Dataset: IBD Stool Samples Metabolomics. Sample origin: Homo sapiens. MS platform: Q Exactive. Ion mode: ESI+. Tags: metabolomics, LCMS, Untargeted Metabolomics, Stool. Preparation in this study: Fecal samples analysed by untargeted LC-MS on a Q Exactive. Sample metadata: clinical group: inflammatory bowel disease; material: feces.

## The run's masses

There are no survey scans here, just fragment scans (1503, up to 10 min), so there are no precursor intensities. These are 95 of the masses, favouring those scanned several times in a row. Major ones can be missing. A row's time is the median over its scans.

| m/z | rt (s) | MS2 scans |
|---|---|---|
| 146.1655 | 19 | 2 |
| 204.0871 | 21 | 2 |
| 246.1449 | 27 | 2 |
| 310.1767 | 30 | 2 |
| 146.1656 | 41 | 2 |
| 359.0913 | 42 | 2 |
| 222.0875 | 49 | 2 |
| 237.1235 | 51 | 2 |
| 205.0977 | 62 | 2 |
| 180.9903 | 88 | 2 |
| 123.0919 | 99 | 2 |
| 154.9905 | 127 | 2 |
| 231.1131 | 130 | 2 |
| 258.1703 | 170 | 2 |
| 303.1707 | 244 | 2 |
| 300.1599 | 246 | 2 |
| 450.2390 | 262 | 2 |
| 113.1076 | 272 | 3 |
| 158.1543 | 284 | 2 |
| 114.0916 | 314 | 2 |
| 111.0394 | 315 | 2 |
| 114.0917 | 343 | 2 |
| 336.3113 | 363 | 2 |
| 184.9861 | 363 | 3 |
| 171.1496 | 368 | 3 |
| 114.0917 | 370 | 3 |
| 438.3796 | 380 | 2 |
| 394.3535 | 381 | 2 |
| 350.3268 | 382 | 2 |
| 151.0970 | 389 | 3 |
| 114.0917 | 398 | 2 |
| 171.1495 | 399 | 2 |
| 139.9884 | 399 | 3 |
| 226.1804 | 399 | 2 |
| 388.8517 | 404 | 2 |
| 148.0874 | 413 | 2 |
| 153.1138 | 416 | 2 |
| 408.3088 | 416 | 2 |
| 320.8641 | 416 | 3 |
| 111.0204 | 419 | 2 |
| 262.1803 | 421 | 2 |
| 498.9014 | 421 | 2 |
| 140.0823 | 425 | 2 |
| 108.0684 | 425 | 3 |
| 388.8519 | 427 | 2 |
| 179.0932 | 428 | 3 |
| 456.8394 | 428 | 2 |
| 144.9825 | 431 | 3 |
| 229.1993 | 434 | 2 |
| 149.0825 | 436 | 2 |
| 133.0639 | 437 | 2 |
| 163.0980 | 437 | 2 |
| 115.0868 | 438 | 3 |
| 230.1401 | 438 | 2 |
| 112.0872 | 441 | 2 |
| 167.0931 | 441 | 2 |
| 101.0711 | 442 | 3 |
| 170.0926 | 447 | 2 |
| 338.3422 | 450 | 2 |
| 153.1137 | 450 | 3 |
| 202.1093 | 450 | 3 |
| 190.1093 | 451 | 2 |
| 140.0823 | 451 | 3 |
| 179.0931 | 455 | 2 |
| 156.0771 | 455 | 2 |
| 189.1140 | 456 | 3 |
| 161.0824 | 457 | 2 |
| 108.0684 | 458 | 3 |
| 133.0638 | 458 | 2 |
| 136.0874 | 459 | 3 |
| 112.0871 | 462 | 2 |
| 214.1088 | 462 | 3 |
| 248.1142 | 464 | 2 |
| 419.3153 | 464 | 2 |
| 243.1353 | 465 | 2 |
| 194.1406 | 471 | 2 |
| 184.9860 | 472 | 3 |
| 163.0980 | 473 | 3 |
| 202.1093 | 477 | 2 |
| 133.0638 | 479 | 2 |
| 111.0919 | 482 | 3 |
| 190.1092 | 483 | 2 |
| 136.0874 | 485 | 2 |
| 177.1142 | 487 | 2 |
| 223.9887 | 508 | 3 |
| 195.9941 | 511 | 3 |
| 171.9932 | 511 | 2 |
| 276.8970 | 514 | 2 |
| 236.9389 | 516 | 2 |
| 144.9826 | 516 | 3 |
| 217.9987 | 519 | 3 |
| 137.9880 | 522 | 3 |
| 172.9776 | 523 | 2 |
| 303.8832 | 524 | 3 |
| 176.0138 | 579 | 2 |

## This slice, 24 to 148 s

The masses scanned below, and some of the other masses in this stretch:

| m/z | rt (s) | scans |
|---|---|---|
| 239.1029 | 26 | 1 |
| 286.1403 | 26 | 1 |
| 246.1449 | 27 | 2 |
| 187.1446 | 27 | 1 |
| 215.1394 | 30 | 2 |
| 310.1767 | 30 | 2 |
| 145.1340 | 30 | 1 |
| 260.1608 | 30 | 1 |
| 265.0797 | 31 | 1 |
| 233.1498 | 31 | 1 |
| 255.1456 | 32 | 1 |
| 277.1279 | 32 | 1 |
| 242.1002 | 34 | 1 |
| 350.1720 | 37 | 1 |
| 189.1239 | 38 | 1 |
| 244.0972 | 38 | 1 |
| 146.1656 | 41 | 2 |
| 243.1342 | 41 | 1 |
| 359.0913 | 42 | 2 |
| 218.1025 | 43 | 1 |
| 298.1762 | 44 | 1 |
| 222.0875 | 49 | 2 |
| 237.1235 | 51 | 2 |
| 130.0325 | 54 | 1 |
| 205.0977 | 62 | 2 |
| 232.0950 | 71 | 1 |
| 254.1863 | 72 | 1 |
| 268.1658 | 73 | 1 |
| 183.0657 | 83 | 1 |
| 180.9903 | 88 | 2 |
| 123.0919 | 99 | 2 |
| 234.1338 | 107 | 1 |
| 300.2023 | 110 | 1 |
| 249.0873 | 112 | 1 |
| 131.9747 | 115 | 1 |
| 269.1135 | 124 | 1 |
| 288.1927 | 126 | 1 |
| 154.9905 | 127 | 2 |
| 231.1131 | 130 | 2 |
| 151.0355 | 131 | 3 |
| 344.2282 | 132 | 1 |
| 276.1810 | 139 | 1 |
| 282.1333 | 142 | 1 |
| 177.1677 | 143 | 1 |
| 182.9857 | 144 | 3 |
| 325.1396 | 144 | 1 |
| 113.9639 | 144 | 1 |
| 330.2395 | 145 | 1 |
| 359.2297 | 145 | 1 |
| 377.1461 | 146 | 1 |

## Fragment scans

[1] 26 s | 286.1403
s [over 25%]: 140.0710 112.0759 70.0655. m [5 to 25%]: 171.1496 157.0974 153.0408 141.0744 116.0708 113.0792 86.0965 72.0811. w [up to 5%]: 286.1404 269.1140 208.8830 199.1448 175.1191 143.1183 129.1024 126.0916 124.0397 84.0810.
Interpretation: Likely formula C12H19N3O5 ([M+H]+, ion C12H20N3O5+). (p = 0.96). Likely class: Carboxylic acids and derivatives.
Possible structures for C12H19N3O5 [M+H]+ (probability): CC(=O)N1CCCC1C(=O)NC(CCC(N)=O)C(=O)O (in silico) 15%; none of these 85%
Peaks: 70.0655 C4H8N+; 72.0811 C4H10N+; 86.0965 C5H12N+; 112.0759 C6H10NO+; 116.0708 C5H10NO2+; 140.0710 C7H10NO2+; 157.0974 C7H13N2O2+; 171.1496 C9H19N2O+; 286.1404 C12H20N3O5+ (precursor)

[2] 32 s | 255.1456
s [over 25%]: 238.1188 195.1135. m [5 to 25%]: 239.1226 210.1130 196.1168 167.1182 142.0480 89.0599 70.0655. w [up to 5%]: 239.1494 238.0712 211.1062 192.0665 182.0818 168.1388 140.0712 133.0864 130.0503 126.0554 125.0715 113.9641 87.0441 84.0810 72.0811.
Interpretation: Ion formula C11H19N4O3+; adduct and structure open. (p = 0.96).
Peaks: 70.0655 C4H8N+; 126.0554 C6H8NO2+; 167.1182 C9H15N2O+ (loss of C2H4N2O2); 195.1135 C10H15N2O2+ (loss of CH4N2O); 238.1188 C11H16N3O3+ (loss of NH3)

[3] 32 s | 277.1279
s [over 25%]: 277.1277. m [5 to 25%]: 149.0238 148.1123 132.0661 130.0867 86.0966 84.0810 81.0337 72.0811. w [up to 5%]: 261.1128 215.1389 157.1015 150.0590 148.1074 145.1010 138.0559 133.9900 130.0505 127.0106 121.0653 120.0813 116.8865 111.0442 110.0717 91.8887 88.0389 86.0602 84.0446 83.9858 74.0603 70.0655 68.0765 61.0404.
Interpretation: Ion formula C11H18N4NaO3+; adduct and structure open. This ion alone may not settle the call. (p = 0.93).
Peaks: 70.0655 C4H8N+; 72.0811 C4H10N+; 74.0603 C3H8NO+; 81.0337 C5H5O+; 84.0446 C4H6NO+; 84.0810 C5H10N+; 86.0602 C4H8NO+; 86.0966 C5H12N+; 88.0389 C3H6NO2+; 110.0717 C5H8N3+; 111.0442 C6H7O2+; 120.0813 C8H10N+; 121.0653 C8H9O+; 130.0505 C5H8NO3+; 130.0867 C6H12NO2+; 132.0661 C5H10NO3+; 138.0559 C7H8NO2+; 148.1074 C5H14N3O2+; 148.1123 C10H14N+; 149.0238 C8H5O3+; 277.1277 C11H18N4NaO3+ (precursor)

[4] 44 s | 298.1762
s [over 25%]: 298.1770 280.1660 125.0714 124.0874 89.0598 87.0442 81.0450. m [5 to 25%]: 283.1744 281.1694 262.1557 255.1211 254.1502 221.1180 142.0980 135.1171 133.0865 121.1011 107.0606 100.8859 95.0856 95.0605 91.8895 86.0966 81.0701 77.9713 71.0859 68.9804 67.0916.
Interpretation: Likely formula C14H23N3O4 ([M+H]+, ion C14H24N3O4+). (p = 0.89). Likely class: Fatty Acyls.
Possible structures for C14H23N3O4 [M+H]+ (probability): O=C(O)CCCCCCC(=O)NC(CO)Cc1cnc[nH]1 (in silico) 20%; none of these 80%
Peaks: 71.0859 C5H11+; 81.0450 C4H5N2+; 81.0701 C6H9+; 86.0966 C5H12N+; 87.0442 C4H7O2+; 95.0605 C5H7N2+; 95.0856 C7H11+; 107.0606 C6H7N2+; 121.1011 C9H13+; 124.0874 C6H10N3+; 125.0714 C6H9N2O+; 135.1171 C10H15+; 142.0980 C6H12N3O+; 221.1180 C13H17O3+ (loss of CH7N3O); 254.1502 C12H20N3O3+ (loss of C2H4O); 262.1557 C14H20N3O2+ (loss of 2 H2O); 280.1660 C14H22N3O3+ (loss of H2O); 298.1770 C14H24N3O4+ (precursor)

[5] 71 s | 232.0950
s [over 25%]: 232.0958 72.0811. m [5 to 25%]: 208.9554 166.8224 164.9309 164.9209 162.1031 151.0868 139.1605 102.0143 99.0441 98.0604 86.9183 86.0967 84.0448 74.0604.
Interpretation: Ion formula C11H15NNaO3+; adduct and structure open. This ion alone may not settle the call. (p = 0.95).
Peaks: 72.0811 C4H10N+; 74.0604 C3H8NO+; 84.0448 C4H6NO+; 86.0967 C5H12N+; 98.0604 C5H8NO+; 99.0441 C5H7O2+; 232.0958 C11H15NNaO3+ (precursor)

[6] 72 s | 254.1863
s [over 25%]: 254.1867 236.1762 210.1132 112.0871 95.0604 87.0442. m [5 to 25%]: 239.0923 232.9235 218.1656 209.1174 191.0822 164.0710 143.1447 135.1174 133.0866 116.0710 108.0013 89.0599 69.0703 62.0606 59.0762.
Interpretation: Likely formula C13H23N3O2 ([M+H]+, ion C13H24N3O2+). (p = 0.94). Likely class: Fatty Acyls.
Peaks: 62.0606 C2H8NO+; 69.0703 C5H9+; 87.0442 C4H7O2+; 95.0604 C5H7N2+; 112.0871 C5H10N3+; 116.0710 C5H10NO2+; 135.1174 C10H15+; 218.1656 C13H20N3+ (loss of 2 H2O); 236.1762 C13H22N3O+ (loss of H2O); 254.1867 C13H24N3O2+ (precursor)

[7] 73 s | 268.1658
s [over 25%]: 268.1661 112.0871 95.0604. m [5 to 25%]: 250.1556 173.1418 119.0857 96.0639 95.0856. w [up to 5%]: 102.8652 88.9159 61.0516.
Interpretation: Likely formula C13H21N3O3 ([M+H]+, ion C13H22N3O3+). (p = 0.98). Likely class: Fatty Acyls.
Possible structures for C13H21N3O3 [M+H]+ (probability): O=C(O)CCCCCCC(=O)NCCc1cnc[nH]1 (in silico) 18%; none of these 82%
Peaks: 95.0604 C5H7N2+; 95.0856 C7H11+; 112.0871 C5H10N3+; 119.0857 C9H11+; 250.1556 C13H20N3O2+ (loss of H2O); 268.1661 C13H22N3O3+ (precursor)

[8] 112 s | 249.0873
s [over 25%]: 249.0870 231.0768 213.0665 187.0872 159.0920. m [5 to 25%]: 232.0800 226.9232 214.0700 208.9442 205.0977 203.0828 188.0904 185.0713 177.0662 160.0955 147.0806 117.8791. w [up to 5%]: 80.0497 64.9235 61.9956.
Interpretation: Likely formula C12H12N2O4 ([M+H]+, ion C12H13N2O4+). (p = 0.89).
Peaks: 80.0497 C5H6N+; 147.0806 C10H11O+; 159.0920 C10H11N2+ (loss of C2H2O4); 177.0662 C9H9N2O2+ (loss of C3H4O2); 185.0713 C11H9N2O+ (loss of CH2O2 + H2O); 187.0872 C11H11N2O+ (loss of CH2O3); 203.0828 C11H11N2O2+ (loss of CH2O2); 205.0977 C11H13N2O2+ (loss of CO2); 213.0665 C12H9N2O2+ (loss of 2 H2O); 231.0768 C12H11N2O3+ (loss of H2O); 249.0870 C12H13N2O4+ (precursor)

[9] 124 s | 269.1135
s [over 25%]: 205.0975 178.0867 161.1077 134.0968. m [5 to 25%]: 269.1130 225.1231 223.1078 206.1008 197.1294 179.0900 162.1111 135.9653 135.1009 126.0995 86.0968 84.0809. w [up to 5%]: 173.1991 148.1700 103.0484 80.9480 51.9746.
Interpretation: Likely formula C12H16N2O5 ([M+H]+, ion C12H17N2O5+). (p = 0.98). Likely class: Carboxylic acids and derivatives.
Possible structures for C12H16N2O5 [M+H]+ (probability): NC(CCCCn1c(C=O)ccc1C(=O)O)C(=O)O (in silico) 18%; none of these 82%
Peaks: 84.0809 C5H10N+; 86.0968 C5H12N+; 134.0968 C9H12N+; 161.1077 C10H13N2+; 178.0867 C10H12NO2+ (loss of C2H5NO3); 197.1294 C10H17N2O2+ (loss of C2O3); 205.0975 C11H13N2O2+ (loss of CH2O2 + H2O); 223.1078 C11H15N2O3+ (loss of CH2O2); 225.1231 C11H17N2O3+ (loss of CO2); 269.1130 C12H17N2O5+ (precursor)

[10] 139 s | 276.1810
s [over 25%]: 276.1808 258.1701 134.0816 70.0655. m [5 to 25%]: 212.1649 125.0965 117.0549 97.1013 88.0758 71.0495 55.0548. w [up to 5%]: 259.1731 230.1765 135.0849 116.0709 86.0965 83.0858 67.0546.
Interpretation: Likely formula C13H25NO5 ([M+H]+, ion C13H26NO5+). (p = 0.99).
Peaks: 55.0548 C4H7+; 70.0655 C4H8N+; 71.0495 C4H7O+; 88.0758 C4H10NO+; 97.1013 C7H13+; 116.0709 C5H10NO2+; 117.0549 C5H9O3+; 125.0965 C8H13O+; 134.0816 C5H12NO3+; 212.1649 C12H22NO2+ (loss of CH2O2 + H2O); 258.1701 C13H24NO4+ (loss of H2O); 276.1808 C13H26NO5+ (precursor)

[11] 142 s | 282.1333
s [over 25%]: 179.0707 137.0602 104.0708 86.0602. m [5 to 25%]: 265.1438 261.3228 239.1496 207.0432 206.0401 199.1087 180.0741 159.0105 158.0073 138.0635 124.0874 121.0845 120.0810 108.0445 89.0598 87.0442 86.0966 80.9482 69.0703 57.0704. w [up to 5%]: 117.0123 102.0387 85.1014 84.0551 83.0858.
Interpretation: Likely formula C14H19NO5 ([M+H]+, ion C14H20NO5+). (p = 0.95).
Possible structures for C14H19NO5 [M+H]+ (probability): COc1cc(CCC(=O)NCCCC(=O)O)ccc1O 48%; none of these 52%
Peaks: 57.0704 C4H9+; 69.0703 C5H9+; 83.0858 C6H11+; 85.1014 C6H13+; 86.0602 C4H8NO+; 86.0966 C5H12N+; 87.0442 C4H7O2+; 89.0598 C4H9O2+; 104.0708 C4H10NO2+; 108.0445 C6H6NO+; 120.0810 C8H10N+; 137.0602 C8H9O2+; 179.0707 C10H11O3+

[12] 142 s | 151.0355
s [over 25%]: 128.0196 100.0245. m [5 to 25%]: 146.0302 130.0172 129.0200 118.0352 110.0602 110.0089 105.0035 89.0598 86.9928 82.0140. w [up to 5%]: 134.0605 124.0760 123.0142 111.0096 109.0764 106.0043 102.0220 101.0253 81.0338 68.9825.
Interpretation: Probably not a sample metabolite as such: magnesium adduct ion, MgC5H7N2O2+. (p = 0.79)

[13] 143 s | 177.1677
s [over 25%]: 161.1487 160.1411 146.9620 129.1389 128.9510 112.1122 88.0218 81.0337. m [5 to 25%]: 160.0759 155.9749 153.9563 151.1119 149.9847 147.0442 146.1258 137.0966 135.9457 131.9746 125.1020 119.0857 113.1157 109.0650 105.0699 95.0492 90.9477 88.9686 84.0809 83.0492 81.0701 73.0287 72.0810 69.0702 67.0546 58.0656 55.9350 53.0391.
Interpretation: Precursor loses NH3 to 160.1411.

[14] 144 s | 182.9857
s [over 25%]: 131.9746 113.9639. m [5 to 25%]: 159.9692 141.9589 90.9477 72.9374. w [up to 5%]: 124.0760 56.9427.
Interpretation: Reads as inorganic or metal-containing ion. (p = 0.80)

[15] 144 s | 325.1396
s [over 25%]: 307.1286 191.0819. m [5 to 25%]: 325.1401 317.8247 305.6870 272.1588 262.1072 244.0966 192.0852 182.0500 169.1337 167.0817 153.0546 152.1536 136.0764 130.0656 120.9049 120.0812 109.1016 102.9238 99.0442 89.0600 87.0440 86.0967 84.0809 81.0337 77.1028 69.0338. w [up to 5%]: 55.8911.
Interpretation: [M+H]+ of C15H20N2O6; a weak lead is Quinoxalinedione + 2Methyl +, Cc1cc2[nH]c(=O)c(=O)n(CC(O)C(O)C(O)CO)c2cc1C or something close to it. (p = 0.56).
Possible structures for C15H20N2O6 [M+H]+ (probability): Quinoxalinedione + 2Methyl +, Cc1cc2[nH]c(=O)c(=O)n(CC(O)C(O)C(O)CO)c2cc1C 38%; Cc1cc2[nH]c(=O)c(=O)n(C(O)C(O)C(O)CCO)c2cc1C (in silico) 6%; none of these 56%
Peaks: 69.0338 C4H5O+; 81.0337 C5H5O+; 84.0809 C5H10N+; 86.0967 C5H12N+; 87.0440 C4H7O2+; 89.0600 C4H9O2+; 99.0442 C5H7O2+; 109.1016 C8H13+; 120.0812 C8H10N+; 130.0656 C9H8N+; 136.0764 C8H10NO+; 153.0546 C8H9O3+; 167.0817 C8H11N2O2+; 169.1337 C9H17N2O+; 191.0819 C10H11N2O2+; 244.0966 C14H14NO3+; 262.1072 C14H16NO4+ (loss of CH5NO2); 307.1286 C15H19N2O5+ (loss of H2O); 325.1401 C15H21N2O6+ (precursor)

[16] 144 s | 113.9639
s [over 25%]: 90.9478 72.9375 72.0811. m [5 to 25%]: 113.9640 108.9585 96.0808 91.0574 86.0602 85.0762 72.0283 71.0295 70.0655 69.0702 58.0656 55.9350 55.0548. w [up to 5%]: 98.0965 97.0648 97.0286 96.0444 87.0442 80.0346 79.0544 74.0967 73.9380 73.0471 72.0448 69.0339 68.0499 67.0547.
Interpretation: Unknown.

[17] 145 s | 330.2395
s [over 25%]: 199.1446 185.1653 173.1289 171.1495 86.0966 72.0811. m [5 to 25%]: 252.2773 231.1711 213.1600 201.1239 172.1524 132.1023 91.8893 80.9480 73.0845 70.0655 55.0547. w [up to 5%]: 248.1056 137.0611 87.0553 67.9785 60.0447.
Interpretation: Likely formula C16H31N3O4 ([M+H]+, ion C16H32N3O4+). (p = 0.94).
Possible structures for C16H31N3O4 [M+H]+ (probability): Val-Val-Leu, CC(C)CC(NC(=O)C(NC(=O)C(N)C(C)C)C(C)C)C(=O)O 29%; Val-Val-Ile, CCC(C)C(NC(=O)C(NC(=O)C(N)C(C)C)C(C)C)C(=O)O 18%; none of these 53%
Peaks: 55.0547 C4H7+; 70.0655 C4H8N+; 72.0811 C4H10N+; 86.0966 C5H12N+; 87.0553 C3H7N2O+; 132.1023 C6H14NO2+; 171.1495 C9H19N2O+; 173.1289 C8H17N2O2+; 185.1653 C10H21N2O+; 199.1446 C10H19N2O2+; 201.1239 C9H17N2O3+; 213.1600 C11H21N2O2+; 231.1711 C11H23N2O3+ (loss of C5H9NO)

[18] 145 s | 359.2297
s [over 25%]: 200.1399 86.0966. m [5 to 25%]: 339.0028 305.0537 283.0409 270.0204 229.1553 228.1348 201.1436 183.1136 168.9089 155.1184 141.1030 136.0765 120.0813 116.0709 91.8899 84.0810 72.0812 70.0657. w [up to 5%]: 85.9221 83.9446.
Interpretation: [M+H]+ of C16H30N4O5; a weak lead is Asn-Leu-Ile, CCC(C)C(NC(=O)C(CC(C)C)NC(=O)C(N)CC(N)=O)C(=O)O or something close to it. (p = 0.51). Likely class: Polypeptides.
Peaks: 70.0657 C4H8N+; 72.0812 C4H10N+; 84.0810 C5H10N+; 86.0966 C5H12N+; 116.0709 C5H10NO2+; 120.0813 C8H10N+; 136.0765 C8H10NO+; 141.1030 C7H13N2O+; 155.1184 C8H15N2O+; 183.1136 C9H15N2O2+; 200.1399 C9H18N3O2+; 228.1348 C10H18N3O3+; 229.1553 C11H21N2O3+

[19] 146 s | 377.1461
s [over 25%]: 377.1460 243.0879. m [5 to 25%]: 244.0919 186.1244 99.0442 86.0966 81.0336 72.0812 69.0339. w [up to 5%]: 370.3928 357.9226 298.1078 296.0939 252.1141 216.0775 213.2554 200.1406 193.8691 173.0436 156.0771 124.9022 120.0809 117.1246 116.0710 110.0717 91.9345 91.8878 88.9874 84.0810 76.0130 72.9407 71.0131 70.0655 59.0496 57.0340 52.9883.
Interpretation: [M+H]+ of C17H20N4O6, probably Riboflavin, Cc1cc2nc3c(=O)[nH]c(=O)nc-3n(CC(O)C(O)C(O)CO)c2cc1C. (p = 0.81). Likely class: Pteridines and derivatives.
Possible structures for C17H20N4O6 [M+H]+ (probability): Riboflavin, Cc1cc2nc3c(=O)[nH]c(=O)nc-3n(CC(O)C(O)C(O)CO)c2cc1C 81%; none of these 19%
Peaks: 57.0340 C3H5O+; 69.0339 C4H5O+; 70.0655 C4H8N+; 72.0812 C4H10N+; 81.0336 C5H5O+; 84.0810 C5H10N+; 86.0966 C5H12N+; 99.0442 C5H7O2+; 110.0717 C5H8N3+; 116.0710 C5H10NO2+; 120.0809 C8H10N+; 156.0771 C6H10N3O2+; 186.1244 C8H16N3O2+; 216.0775 C11H10N3O2+; 243.0879 C12H11N4O2+ from *n1c2nc(=O)[nH]c(=O)c-2nc2cc(C)c(C)cc21; 377.1460 C17H21N4O6+ (precursor)

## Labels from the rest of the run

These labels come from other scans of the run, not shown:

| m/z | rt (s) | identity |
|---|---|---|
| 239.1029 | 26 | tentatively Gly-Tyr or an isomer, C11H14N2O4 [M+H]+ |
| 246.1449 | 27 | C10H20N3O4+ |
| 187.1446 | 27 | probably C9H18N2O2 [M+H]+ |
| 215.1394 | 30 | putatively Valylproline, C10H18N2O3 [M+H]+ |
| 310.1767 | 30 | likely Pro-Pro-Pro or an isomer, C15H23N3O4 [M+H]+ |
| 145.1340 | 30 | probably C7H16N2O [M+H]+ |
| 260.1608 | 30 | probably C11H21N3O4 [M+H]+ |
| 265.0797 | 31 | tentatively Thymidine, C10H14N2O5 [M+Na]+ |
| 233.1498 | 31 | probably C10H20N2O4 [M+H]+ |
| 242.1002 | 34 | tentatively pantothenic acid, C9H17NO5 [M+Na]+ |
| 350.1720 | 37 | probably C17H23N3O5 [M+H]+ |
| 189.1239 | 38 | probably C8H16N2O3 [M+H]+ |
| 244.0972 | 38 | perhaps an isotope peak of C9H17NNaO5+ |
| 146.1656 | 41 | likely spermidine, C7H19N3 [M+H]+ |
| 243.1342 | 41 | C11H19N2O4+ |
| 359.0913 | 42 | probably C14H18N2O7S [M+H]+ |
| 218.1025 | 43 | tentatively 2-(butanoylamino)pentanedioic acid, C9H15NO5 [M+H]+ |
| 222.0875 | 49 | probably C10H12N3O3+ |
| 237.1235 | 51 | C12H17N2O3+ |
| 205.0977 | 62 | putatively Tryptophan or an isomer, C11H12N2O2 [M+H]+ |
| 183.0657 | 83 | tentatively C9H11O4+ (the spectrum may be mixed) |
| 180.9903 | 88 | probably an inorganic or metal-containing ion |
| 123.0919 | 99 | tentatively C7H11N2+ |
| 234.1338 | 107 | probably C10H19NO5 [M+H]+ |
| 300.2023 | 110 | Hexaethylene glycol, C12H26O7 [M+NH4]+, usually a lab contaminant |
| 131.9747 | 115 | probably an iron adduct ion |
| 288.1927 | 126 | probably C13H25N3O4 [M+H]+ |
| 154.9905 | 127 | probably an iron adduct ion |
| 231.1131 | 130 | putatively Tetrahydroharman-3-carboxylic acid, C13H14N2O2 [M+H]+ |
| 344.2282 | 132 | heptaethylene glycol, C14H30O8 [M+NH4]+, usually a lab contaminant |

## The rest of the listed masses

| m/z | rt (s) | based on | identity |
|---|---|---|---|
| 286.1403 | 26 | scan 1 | probably C12H19N3O5 [M+H]+ |
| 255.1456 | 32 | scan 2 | C11H19N4O3+ |
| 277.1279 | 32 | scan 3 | probably C11H18N4NaO3+ |
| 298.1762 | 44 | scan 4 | probably C14H23N3O4 [M+H]+ |
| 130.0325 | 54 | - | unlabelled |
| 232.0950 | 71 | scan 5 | probably C11H15NNaO3+ |
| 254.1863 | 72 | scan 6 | probably C13H23N3O2 [M+H]+ |
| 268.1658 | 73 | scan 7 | probably C13H21N3O3 [M+H]+ |
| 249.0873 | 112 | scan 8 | probably C12H12N2O4 [M+H]+ |
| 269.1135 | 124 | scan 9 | probably C12H16N2O5 [M+H]+ |
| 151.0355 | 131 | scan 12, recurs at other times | probably a magnesium adduct ion (perhaps background, or a peak's tail) |
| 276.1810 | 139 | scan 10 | probably C13H25NO5 [M+H]+ |
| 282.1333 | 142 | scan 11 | probably C14H19NO5 [M+H]+ |
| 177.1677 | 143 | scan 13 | unlabelled |
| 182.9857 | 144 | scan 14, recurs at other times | probably an inorganic or metal-containing ion (perhaps background, or a peak's tail) |
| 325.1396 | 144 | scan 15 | tentatively Quinoxalinedione + 2Methyl + or an isomer, C15H20N2O6 [M+H]+ |
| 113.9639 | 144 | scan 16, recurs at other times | unlabelled (perhaps background, or a peak's tail) |
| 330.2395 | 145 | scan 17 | probably C16H31N3O4 [M+H]+ |
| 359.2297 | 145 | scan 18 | tentatively Asn-Leu-Ile or an isomer, C16H30N4O5 [M+H]+ |
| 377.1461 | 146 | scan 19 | likely Riboflavin, C17H20N4O6 [M+H]+ |